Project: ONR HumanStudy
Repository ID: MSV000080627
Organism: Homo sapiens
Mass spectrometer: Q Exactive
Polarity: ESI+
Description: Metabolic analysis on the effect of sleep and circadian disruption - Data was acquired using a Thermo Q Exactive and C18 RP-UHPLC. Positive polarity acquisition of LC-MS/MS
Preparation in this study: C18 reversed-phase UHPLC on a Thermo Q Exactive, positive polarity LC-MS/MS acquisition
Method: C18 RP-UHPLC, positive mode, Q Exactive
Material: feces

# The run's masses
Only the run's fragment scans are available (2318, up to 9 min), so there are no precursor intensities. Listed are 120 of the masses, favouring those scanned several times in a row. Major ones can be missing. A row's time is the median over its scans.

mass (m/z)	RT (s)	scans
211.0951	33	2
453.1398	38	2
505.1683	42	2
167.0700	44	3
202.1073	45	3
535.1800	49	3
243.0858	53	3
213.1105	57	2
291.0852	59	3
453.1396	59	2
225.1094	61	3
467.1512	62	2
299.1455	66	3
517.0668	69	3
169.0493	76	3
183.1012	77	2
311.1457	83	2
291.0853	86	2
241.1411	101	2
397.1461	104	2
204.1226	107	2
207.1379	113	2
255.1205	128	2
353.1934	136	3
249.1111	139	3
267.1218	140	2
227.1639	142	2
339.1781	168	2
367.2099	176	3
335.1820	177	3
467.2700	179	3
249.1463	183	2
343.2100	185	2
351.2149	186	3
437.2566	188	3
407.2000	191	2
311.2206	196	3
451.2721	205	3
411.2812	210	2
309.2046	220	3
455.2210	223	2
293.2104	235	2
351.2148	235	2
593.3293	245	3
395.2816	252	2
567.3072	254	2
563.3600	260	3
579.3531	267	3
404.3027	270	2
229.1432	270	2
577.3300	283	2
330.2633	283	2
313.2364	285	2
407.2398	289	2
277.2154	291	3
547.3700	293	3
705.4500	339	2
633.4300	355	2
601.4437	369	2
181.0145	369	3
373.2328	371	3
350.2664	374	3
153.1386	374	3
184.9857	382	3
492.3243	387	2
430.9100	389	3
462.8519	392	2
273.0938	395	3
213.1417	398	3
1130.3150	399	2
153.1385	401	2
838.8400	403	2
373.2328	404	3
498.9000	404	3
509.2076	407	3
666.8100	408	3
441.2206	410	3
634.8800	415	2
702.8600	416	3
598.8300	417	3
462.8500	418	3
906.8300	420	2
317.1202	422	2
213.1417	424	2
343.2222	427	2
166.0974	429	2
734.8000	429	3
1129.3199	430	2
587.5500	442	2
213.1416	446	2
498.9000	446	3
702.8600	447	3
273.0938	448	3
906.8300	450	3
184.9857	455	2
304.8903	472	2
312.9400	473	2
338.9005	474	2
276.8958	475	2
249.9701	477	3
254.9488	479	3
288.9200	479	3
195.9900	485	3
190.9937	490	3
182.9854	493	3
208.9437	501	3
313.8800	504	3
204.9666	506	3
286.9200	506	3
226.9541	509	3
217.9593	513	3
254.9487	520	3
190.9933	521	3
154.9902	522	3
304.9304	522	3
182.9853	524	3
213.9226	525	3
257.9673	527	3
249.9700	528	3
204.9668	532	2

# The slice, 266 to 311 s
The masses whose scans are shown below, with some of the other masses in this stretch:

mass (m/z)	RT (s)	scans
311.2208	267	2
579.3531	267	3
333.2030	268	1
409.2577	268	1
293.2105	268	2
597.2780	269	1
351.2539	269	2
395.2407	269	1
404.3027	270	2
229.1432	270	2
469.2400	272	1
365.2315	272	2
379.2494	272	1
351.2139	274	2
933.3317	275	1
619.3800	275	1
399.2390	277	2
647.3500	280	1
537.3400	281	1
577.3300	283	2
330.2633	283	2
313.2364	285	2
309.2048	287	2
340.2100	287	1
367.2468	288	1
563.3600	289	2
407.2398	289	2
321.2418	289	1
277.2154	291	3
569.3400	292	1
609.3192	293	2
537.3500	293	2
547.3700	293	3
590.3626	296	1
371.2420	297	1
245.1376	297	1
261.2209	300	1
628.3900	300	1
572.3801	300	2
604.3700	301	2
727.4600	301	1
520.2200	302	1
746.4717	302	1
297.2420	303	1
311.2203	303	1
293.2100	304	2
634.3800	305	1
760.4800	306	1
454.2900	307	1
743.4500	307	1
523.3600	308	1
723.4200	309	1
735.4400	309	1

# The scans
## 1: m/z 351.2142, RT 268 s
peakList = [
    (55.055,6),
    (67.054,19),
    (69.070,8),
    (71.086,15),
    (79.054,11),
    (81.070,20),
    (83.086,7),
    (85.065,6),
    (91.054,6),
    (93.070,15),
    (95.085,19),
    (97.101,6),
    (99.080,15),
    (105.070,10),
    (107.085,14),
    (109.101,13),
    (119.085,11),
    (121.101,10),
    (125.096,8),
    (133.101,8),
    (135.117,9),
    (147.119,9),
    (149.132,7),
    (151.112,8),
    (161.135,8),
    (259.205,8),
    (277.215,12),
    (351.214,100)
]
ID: Tentative composition C18H32NaO5+.
Peak formulas, by exact mass:
351.214: C18H32NaO5+ (precursor)
151.112: C10H15O+
149.132: C11H17+
135.117: C10H15+
133.101: C10H13+
119.085: C9H11+
109.101: C8H13+
107.085: C8H11+
105.070: C8H9+
99.080: C6H11O+
97.101: C7H13+
95.085: C7H11+
93.070: C7H9+
91.054: C7H7+
85.065: C5H9O+
83.086: C6H11+
81.070: C6H9+
79.054: C6H7+
71.086: C5H11+
69.070: C5H9+
67.054: C5H7+
55.055: C4H7+

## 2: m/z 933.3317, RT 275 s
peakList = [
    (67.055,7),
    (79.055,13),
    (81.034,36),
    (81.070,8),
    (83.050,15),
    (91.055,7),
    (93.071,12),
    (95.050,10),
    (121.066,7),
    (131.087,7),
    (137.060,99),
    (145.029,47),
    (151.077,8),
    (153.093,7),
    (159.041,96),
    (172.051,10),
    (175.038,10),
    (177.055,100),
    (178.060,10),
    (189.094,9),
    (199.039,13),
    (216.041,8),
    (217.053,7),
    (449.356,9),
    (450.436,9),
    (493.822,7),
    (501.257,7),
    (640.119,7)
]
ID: Likely formula C50H54O16 ([M+Na]+, ion C50H54NaO16+). Another ion of the same compound would help confirm this.
Peak formulas, by exact mass:
199.039: C12H7O3+
177.055: C10H9O3+
175.038: C10H7O3+
159.041: C8H8NaO2+
151.077: C9H11O2+
145.029: C9H5O2+
137.060: C8H9O2+
131.087: C10H11+
121.066: C8H9O+
95.050: C6H7O+
93.071: C7H9+
91.055: C7H7+
83.050: C5H7O+
81.070: C6H9+
81.034: C5H5O+
79.055: C6H7+
67.055: C5H7+

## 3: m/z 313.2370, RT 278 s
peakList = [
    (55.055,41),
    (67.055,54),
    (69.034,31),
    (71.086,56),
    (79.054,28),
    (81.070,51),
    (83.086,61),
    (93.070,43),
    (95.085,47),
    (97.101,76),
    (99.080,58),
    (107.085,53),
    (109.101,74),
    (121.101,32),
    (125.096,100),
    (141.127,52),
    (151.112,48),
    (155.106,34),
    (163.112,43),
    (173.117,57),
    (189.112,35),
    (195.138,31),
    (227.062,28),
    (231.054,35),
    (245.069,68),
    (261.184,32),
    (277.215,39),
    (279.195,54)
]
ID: Likely formula C18H32O4 ([M+H]+, ion C18H33O4+).
Peak formulas, by exact mass:
279.195: C17H27O3+
277.215: C18H29O2+ loss of 2 H2O
261.184: C17H25O2+
195.138: C12H19O2+
189.112: C9H17O4+
173.117: C9H17O3+
163.112: C11H15O+
155.106: C9H15O2+
151.112: C10H15O+
141.127: C9H17O+
109.101: C8H13+
107.085: C8H11+
99.080: C6H11O+
97.101: C7H13+
95.085: C7H11+
93.070: C7H9+
83.086: C6H11+
81.070: C6H9+
79.054: C6H7+
71.086: C5H11+
69.034: C4H5O+
67.055: C5H7+
55.055: C4H7+

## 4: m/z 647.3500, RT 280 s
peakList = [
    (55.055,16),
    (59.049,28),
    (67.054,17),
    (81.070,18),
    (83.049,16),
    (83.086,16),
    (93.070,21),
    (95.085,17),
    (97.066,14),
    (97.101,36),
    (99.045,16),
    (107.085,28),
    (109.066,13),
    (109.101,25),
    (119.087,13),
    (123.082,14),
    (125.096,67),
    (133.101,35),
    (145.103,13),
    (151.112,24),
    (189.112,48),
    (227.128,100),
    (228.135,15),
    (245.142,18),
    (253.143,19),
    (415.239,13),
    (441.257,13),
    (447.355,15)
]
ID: Fragments with one fitting formula: 133.101 C10H13+, 109.101 C8H13+, 109.066 C7H9O+, 107.085 C8H11+, 99.045 C5H7O2+, 97.101 C7H13+, 97.066 C6H9O+, 95.085 C7H11+, 93.070 C7H9+, 83.086 C6H11+, 81.070 C6H9+, 67.054 C5H7+, 59.049 C3H7O+, 55.055 C4H7+. No formula scored well. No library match.

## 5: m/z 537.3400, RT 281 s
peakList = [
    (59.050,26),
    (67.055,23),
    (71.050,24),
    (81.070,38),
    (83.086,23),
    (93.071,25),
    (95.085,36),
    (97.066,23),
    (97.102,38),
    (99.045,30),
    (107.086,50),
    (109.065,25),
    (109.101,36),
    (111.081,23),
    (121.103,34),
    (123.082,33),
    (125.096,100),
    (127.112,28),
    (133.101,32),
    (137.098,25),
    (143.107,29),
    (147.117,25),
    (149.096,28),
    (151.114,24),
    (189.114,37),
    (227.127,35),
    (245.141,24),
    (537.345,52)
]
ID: Ion formula C30H49O8+; adduct and structure open.
Peak formulas, by exact mass:
537.345: C30H49O8+ (precursor)
227.127: C12H19O4+
149.096: C10H13O+
147.117: C11H15+
143.107: C8H15O2+
133.101: C10H13+
127.112: C8H15O+
111.081: C7H11O+
109.101: C8H13+
109.065: C7H9O+
107.086: C8H11+
99.045: C5H7O2+
97.102: C7H13+
97.066: C6H9O+
95.085: C7H11+
93.071: C7H9+
83.086: C6H11+
81.070: C6H9+
71.050: C4H7O+
67.055: C5H7+
59.050: C3H7O+

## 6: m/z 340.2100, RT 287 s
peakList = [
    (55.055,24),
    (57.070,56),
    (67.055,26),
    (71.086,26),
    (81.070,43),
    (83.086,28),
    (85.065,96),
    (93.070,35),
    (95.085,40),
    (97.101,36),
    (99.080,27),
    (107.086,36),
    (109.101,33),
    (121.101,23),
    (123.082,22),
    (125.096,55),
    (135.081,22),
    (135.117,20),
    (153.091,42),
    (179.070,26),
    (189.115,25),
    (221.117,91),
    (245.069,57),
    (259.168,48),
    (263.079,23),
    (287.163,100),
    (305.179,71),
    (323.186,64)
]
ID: Ion formula C18H30NO5+; adduct and structure open.
Peak formulas, by exact mass:
323.186: C18H27O5+ loss of NH3
287.163: C18H23O3+ loss of 2 H2O + NH3
259.168: C17H23O2+
221.117: C13H17O3+
189.115: C12H15NO+•
179.070: C10H11O3+
153.091: C9H13O2+
135.117: C10H15+
135.081: C9H11O+
109.101: C8H13+
107.086: C8H11+
99.080: C6H11O+
97.101: C7H13+
95.085: C7H11+
93.070: C7H9+
85.065: C5H9O+
83.086: C6H11+
81.070: C6H9+
71.086: C5H11+
67.055: C5H7+
57.070: C4H9+
55.055: C4H7+

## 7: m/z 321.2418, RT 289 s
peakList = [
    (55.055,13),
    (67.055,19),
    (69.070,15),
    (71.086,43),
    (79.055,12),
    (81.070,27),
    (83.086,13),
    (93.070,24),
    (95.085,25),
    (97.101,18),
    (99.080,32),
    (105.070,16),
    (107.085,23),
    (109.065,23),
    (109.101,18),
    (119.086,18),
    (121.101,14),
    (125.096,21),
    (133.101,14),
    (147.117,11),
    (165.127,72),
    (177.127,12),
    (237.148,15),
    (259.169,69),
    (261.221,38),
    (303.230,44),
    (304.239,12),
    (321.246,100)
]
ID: Ion formula C20H33O3+; adduct and structure open.
Peak formulas, by exact mass:
304.239: C20H32O2+•
303.230: C20H31O2+ loss of H2O
261.221: C18H29O+ loss of C2H4O2
259.169: C17H23O2+
237.148: C14H21O3+ loss of C6H12
177.127: C12H17O+
165.127: C11H17O+
147.117: C11H15+
133.101: C10H13+
119.086: C9H11+
109.101: C8H13+
109.065: C7H9O+
107.085: C8H11+
105.070: C8H9+
99.080: C6H11O+
97.101: C7H13+
95.085: C7H11+
93.070: C7H9+
83.086: C6H11+
81.070: C6H9+
79.055: C6H7+
71.086: C5H11+
69.070: C5H9+
67.055: C5H7+
55.055: C4H7+

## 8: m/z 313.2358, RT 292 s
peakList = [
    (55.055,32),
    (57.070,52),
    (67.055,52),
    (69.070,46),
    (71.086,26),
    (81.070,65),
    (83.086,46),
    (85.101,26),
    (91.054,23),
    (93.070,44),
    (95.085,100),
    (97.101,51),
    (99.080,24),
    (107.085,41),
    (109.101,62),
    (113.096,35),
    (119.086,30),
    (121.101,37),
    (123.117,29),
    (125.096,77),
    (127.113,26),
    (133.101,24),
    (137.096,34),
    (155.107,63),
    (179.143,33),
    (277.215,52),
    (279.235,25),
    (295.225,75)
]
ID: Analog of FA 18:3;O; mass difference +18.0106, +H2O. That gives C18H33O4+. Probably water added: a hydrated form, or a less dehydrated ion of the same compound; the site is not known. The scaffold is a hypothesis.
Peak formulas, by exact mass:
295.225: C18H31O3+ loss of H2O
277.215: C18H29O2+ loss of 2 H2O
179.143: C12H19O+
155.107: C9H15O2+
137.096: C9H13O+
133.101: C10H13+
123.117: C9H15+
119.086: C9H11+
113.096: C7H13O+
109.101: C8H13+
107.085: C8H11+
99.080: C6H11O+
97.101: C7H13+
95.085: C7H11+
93.070: C7H9+
91.054: C7H7+
85.101: C6H13+
83.086: C6H11+
81.070: C6H9+
71.086: C5H11+
69.070: C5H9+
67.055: C5H7+
57.070: C4H9+
55.055: C4H7+

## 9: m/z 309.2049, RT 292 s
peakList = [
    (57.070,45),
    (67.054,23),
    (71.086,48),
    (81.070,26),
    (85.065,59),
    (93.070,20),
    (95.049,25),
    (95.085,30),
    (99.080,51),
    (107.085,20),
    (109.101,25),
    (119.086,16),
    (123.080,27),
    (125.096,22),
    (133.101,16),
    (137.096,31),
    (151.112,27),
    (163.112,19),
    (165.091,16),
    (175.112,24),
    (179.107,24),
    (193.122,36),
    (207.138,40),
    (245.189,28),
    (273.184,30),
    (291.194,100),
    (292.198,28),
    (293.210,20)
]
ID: Ion formula C18H29O4+; adduct and structure open.
Peak formulas, by exact mass:
291.194: C18H27O3+ loss of H2O
273.184: C18H25O2+ loss of 2 H2O
245.189: C17H25O+ loss of CH2O2 + H2O
207.138: C13H19O2+
193.122: C12H17O2+
179.107: C11H15O2+
175.112: C12H15O+
165.091: C10H13O2+
163.112: C11H15O+
151.112: C10H15O+
137.096: C9H13O+
133.101: C10H13+
119.086: C9H11+
109.101: C8H13+
107.085: C8H11+
99.080: C6H11O+
95.085: C7H11+
95.049: C6H7O+
93.070: C7H9+
85.065: C5H9O+
81.070: C6H9+
71.086: C5H11+
67.054: C5H7+
57.070: C4H9+

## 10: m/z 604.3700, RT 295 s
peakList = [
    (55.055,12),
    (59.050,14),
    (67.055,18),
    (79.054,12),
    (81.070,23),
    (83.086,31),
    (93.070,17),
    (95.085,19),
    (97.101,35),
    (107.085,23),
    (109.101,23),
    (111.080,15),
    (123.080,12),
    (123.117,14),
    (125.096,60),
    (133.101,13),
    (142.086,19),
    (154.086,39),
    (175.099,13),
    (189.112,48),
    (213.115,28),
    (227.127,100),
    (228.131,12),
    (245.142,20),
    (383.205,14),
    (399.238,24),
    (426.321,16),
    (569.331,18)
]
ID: Ion formula C30H54NO11+; adduct and structure open. Class: Glycerolipids.
Peak formulas, by exact mass:
569.331: C30H49O10+ loss of H2O + NH3
426.321: C24H44NO5+
399.238: C21H35O7+
383.205: C20H31O7+
245.142: C15H19NO2+•
227.127: C12H19O4+
213.115: C14H15NO+•
189.112: C9H17O4+
175.099: C11H13NO+•
154.086: C8H12NO2+
133.101: C10H13+
123.117: C9H15+
111.080: C7H11O+
109.101: C8H13+
107.085: C8H11+
97.101: C7H13+
95.085: C7H11+
93.070: C7H9+
83.086: C6H11+
81.070: C6H9+
79.054: C6H7+
67.055: C5H7+
59.050: C3H7O+
55.055: C4H7+

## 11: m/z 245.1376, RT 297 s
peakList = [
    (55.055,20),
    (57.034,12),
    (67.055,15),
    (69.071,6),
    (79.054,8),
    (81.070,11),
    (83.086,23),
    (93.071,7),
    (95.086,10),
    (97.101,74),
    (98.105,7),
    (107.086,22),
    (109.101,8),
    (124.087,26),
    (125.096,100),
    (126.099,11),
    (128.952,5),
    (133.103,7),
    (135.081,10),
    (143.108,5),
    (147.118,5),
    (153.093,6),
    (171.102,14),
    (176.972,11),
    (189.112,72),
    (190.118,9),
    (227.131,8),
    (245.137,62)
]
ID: Ion formula C12H21O5+; adduct and structure open.
Peak formulas, by exact mass:
245.137: C12H21O5+ (precursor)
189.112: C9H17O4+ loss of C3H4O
171.102: C9H15O3+ loss of C3H6O2
135.081: C9H11O+
109.101: C8H13+
107.086: C8H11+
97.101: C7H13+
95.086: C7H11+
93.071: C7H9+
83.086: C6H11+
81.070: C6H9+
79.054: C6H7+
69.071: C5H9+
67.055: C5H7+
57.034: C3H5O+
55.055: C4H7+

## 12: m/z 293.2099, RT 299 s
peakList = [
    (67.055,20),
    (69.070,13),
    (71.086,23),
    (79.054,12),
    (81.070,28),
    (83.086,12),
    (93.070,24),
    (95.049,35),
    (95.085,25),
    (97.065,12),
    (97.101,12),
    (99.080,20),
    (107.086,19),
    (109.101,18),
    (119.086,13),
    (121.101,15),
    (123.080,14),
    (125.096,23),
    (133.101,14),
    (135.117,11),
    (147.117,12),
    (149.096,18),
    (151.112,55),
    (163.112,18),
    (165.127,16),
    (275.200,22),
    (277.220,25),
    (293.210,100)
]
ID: Ion formula C18H29O3+; adduct and structure open.
Peak formulas, by exact mass:
293.210: C18H29O3+ (precursor)
275.200: C18H27O2+ loss of H2O
165.127: C11H17O+
163.112: C11H15O+
151.112: C10H15O+
149.096: C10H13O+
147.117: C11H15+
135.117: C10H15+
133.101: C10H13+
119.086: C9H11+
109.101: C8H13+
107.086: C8H11+
99.080: C6H11O+
97.101: C7H13+
97.065: C6H9O+
95.085: C7H11+
95.049: C6H7O+
93.070: C7H9+
83.086: C6H11+
81.070: C6H9+
79.054: C6H7+
71.086: C5H11+
69.070: C5H9+
67.055: C5H7+

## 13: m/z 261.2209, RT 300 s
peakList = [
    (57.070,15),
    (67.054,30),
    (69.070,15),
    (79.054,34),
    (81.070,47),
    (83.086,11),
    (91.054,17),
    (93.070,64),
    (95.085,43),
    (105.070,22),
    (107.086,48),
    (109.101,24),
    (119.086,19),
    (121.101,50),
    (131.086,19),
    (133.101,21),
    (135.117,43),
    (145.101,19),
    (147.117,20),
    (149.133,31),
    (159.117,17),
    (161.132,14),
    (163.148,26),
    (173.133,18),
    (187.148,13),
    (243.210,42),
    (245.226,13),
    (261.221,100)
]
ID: Ion formula C18H29O+; adduct and structure open.
Peak formulas, by exact mass:
261.221: C18H29O+ (precursor)
243.210: C18H27+ loss of H2O
187.148: C14H19+ loss of C4H10O
173.133: C13H17+ loss of C5H12O
163.148: C12H19+ loss of C6H10O
161.132: C12H17+
159.117: C12H15+
149.133: C11H17+
147.117: C11H15+
145.101: C11H13+
135.117: C10H15+
133.101: C10H13+
131.086: C10H11+
119.086: C9H11+
109.101: C8H13+
107.086: C8H11+
105.070: C8H9+
95.085: C7H11+
93.070: C7H9+
91.054: C7H7+
83.086: C6H11+
81.070: C6H9+
79.054: C6H7+
69.070: C5H9+
67.054: C5H7+
57.070: C4H9+

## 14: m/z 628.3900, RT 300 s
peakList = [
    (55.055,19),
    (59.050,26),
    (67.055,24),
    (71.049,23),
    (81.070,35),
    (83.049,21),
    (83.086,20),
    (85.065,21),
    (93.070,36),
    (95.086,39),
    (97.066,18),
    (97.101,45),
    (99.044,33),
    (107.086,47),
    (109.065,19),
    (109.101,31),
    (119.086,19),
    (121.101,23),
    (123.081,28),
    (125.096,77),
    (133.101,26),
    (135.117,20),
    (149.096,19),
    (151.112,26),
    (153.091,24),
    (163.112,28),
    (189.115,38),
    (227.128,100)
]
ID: Fragments with one fitting formula: 135.117 C10H15+, 133.101 C10H13+, 119.086 C9H11+, 109.101 C8H13+, 107.086 C8H11+, 97.101 C7H13+, 97.066 C6H9O+, 95.086 C7H11+, 93.070 C7H9+, 83.086 C6H11+, 81.070 C6H9+, 67.055 C5H7+, 59.050 C3H7O+, 55.055 C4H7+. Formula candidates: C29H58NO13+ 0.12. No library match.

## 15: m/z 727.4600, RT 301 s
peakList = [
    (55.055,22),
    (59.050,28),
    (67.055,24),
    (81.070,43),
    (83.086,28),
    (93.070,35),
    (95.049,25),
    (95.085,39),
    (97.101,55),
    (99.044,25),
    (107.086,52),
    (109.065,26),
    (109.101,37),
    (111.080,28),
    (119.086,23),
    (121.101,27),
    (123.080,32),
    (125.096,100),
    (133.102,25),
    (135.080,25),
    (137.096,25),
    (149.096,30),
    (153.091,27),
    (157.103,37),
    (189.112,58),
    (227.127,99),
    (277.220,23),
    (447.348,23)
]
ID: Fragments with one fitting formula: 133.102 C10H13+, 119.086 C9H11+, 109.101 C8H13+, 107.086 C8H11+, 97.101 C7H13+, 95.085 C7H11+, 93.070 C7H9+, 83.086 C6H11+, 81.070 C6H9+, 67.055 C5H7+, 59.050 C3H7O+, 55.055 C4H7+. Formula candidates: C39H67O12+ 0.22. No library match.

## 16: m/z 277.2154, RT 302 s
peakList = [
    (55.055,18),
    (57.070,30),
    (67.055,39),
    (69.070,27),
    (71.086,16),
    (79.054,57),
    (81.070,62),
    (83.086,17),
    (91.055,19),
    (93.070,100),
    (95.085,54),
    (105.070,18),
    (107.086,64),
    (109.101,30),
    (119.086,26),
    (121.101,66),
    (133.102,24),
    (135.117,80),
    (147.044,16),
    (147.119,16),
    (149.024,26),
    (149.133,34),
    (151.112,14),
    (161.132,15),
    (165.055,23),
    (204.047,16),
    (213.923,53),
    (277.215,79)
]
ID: Ion formula C18H29O2+; adduct and structure open. Class: Fatty Acyls.
Peak formulas, by exact mass:
277.215: C18H29O2+ (precursor)
161.132: C12H17+
151.112: C10H15O+
149.133: C11H17+
135.117: C10H15+
133.102: C10H13+
119.086: C9H11+
109.101: C8H13+
107.086: C8H11+
105.070: C8H9+
95.085: C7H11+
93.070: C7H9+
91.055: C7H7+
83.086: C6H11+
81.070: C6H9+
79.054: C6H7+
71.086: C5H11+
69.070: C5H9+
67.055: C5H7+
57.070: C4H9+
55.055: C4H7+

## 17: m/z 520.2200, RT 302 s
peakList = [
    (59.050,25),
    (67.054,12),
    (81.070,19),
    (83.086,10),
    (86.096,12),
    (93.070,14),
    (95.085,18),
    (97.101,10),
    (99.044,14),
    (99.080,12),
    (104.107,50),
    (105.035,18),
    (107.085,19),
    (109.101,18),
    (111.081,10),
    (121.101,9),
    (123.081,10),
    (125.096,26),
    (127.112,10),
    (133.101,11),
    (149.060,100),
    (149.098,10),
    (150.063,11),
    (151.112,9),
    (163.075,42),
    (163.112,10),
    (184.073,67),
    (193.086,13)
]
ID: Fragments with one fitting formula: 133.101 C10H13+, 109.101 C8H13+, 107.085 C8H11+, 104.107 C5H14NO+, 97.101 C7H13+, 95.085 C7H11+, 93.070 C7H9+, 86.096 C5H12N+, 83.086 C6H11+, 81.070 C6H9+, 67.054 C5H7+, 59.050 C3H7O+. Commonly read as 104.107 (choline), though other structures fit. No formula scored well. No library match.

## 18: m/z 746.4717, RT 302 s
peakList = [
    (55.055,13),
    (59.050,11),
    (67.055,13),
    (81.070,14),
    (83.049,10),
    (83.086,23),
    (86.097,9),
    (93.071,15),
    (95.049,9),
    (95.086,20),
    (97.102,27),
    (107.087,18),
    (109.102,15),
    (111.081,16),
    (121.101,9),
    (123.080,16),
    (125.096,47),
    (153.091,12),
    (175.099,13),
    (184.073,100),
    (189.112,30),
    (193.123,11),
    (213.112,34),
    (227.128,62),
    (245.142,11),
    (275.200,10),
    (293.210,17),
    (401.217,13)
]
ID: PC 34:8, C42H68NO8P, [M+H]+; phosphatidylcholine by its class-specific fragments.
Peak formulas, by exact mass:
293.210: C18H29O3+
275.200: C18H27O2+
245.142: C15H19NO2+•
227.128: C12H19O4+
213.112: C11H17O4+
193.123: C12H17O2+
189.112: C9H17O4+
184.073: C5H15NO4P+
175.099: C11H13NO+•
153.091: C9H13O2+
111.081: C7H11O+
97.102: C7H13+
95.086: C7H11+
95.049: C6H7O+
93.071: C7H9+
86.097: C5H12N+
83.086: C6H11+
83.049: C5H7O+
81.070: C6H9+
67.055: C5H7+
59.050: C3H7O+
55.055: C4H7+

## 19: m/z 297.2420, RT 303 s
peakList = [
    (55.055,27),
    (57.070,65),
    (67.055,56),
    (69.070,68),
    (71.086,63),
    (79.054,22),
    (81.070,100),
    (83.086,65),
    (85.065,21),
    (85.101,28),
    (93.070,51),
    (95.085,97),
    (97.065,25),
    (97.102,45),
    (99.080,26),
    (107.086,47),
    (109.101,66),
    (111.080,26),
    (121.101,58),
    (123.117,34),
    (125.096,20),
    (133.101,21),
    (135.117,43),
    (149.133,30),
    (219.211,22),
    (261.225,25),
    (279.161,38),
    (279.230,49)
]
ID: Ion formula C18H33O3+; adduct and structure open.
Peak formulas, by exact mass:
279.230: C18H31O2+ loss of H2O
219.211: C16H27+ loss of C2H6O3
149.133: C11H17+
135.117: C10H15+
133.101: C10H13+
123.117: C9H15+
111.080: C7H11O+
109.101: C8H13+
107.086: C8H11+
99.080: C6H11O+
97.102: C7H13+
97.065: C6H9O+
95.085: C7H11+
93.070: C7H9+
85.101: C6H13+
85.065: C5H9O+
83.086: C6H11+
81.070: C6H9+
79.054: C6H7+
71.086: C5H11+
69.070: C5H9+
67.055: C5H7+
57.070: C4H9+
55.055: C4H7+

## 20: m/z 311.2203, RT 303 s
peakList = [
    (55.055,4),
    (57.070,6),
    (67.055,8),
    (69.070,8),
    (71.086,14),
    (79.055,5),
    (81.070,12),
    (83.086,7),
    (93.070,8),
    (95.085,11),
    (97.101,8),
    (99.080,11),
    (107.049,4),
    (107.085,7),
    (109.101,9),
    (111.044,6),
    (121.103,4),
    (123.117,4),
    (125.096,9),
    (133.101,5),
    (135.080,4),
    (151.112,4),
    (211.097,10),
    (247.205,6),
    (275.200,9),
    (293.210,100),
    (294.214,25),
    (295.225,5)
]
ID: Ion formula C18H31O4+; adduct and structure open.
Peak formulas, by exact mass:
293.210: C18H29O3+ loss of H2O
275.200: C18H27O2+ loss of 2 H2O
247.205: C17H27O+ loss of CH2O2 + H2O
211.097: C11H15O4+
151.112: C10H15O+
133.101: C10H13+
111.044: C6H7O2+
109.101: C8H13+
107.085: C8H11+
99.080: C6H11O+
97.101: C7H13+
95.085: C7H11+
93.070: C7H9+
83.086: C6H11+
81.070: C6H9+
79.055: C6H7+
71.086: C5H11+
69.070: C5H9+
67.055: C5H7+
57.070: C4H9+

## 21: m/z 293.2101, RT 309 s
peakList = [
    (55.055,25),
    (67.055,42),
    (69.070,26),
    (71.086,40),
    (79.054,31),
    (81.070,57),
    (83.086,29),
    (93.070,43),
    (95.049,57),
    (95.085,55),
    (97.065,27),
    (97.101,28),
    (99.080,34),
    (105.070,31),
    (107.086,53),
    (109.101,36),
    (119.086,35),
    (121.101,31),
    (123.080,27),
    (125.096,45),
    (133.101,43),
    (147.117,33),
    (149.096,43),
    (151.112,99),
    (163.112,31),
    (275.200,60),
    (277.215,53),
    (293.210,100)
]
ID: Ion formula C18H29O3+; adduct and structure open.
Peak formulas, by exact mass:
293.210: C18H29O3+ (precursor)
275.200: C18H27O2+ loss of H2O
163.112: C11H15O+
151.112: C10H15O+
149.096: C10H13O+
147.117: C11H15+
133.101: C10H13+
119.086: C9H11+
109.101: C8H13+
107.086: C8H11+
105.070: C8H9+
99.080: C6H11O+
97.101: C7H13+
97.065: C6H9O+
95.085: C7H11+
95.049: C6H7O+
93.070: C7H9+
83.086: C6H11+
81.070: C6H9+
79.054: C6H7+
71.086: C5H11+
69.070: C5H9+
67.055: C5H7+
55.055: C4H7+

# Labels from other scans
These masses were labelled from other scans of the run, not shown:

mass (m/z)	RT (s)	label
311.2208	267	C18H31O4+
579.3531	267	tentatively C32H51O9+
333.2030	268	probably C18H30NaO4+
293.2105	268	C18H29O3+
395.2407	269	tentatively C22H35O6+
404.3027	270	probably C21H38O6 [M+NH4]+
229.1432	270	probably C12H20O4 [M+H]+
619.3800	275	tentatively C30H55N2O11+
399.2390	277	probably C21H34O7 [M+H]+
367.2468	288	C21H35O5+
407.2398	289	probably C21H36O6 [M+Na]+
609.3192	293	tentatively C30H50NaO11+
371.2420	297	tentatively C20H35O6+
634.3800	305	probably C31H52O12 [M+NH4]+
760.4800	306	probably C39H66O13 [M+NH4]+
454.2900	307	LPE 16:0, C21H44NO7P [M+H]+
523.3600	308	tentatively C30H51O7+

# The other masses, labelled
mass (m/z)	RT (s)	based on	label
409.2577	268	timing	probably [M+Na]+ of the molecule that gives 404.3027 (C21H38O6)
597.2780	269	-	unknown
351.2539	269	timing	probably [M+H-2H2O]+ of the molecule that gives 404.3027 (C21H38O6)
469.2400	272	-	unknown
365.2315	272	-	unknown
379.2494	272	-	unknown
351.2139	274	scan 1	tentatively C18H32NaO5+
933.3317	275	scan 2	probably C50H54O16 [M+Na]+
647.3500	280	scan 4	unknown
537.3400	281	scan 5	C30H49O8+
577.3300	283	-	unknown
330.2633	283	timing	probably [M+NH4]+ of the molecule that gives 313.2364 (C18H32O4)
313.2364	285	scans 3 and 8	probably C18H32O4 [M+H]+
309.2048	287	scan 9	C18H29O4+
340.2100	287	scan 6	C18H30NO5+
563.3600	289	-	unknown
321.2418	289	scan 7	C20H33O3+
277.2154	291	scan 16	C18H29O2+
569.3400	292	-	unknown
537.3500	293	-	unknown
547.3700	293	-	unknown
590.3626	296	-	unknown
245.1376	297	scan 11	C12H21O5+
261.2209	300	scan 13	C18H29O+
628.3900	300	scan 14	unknown
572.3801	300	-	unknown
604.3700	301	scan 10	C30H54NO11+
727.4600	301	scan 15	unknown
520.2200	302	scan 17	unknown
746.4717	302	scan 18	PC 34:8, C42H68NO8P [M+H]+
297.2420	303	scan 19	C18H33O3+
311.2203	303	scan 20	C18H31O4+
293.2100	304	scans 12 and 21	C18H29O3+
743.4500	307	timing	probably [M+H]+ of the molecule that gives 760.4800 (C39H66O13)
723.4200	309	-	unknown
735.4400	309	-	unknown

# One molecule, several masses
- At 270 s, 3 masses probably come from one molecule, C21H38O6: 404.3027 [M+NH4]+, 409.2577 [M+Na]+ and 351.2539 [M+H-2H2O]+.
- At 285 s, 2 masses probably come from one molecule, C18H32O4: 313.2364 [M+H]+ and 330.2633 [M+NH4]+.
- At 306 s, 2 masses probably come from one molecule, C39H66O13: 760.4800 [M+NH4]+ and 743.4500 [M+H]+.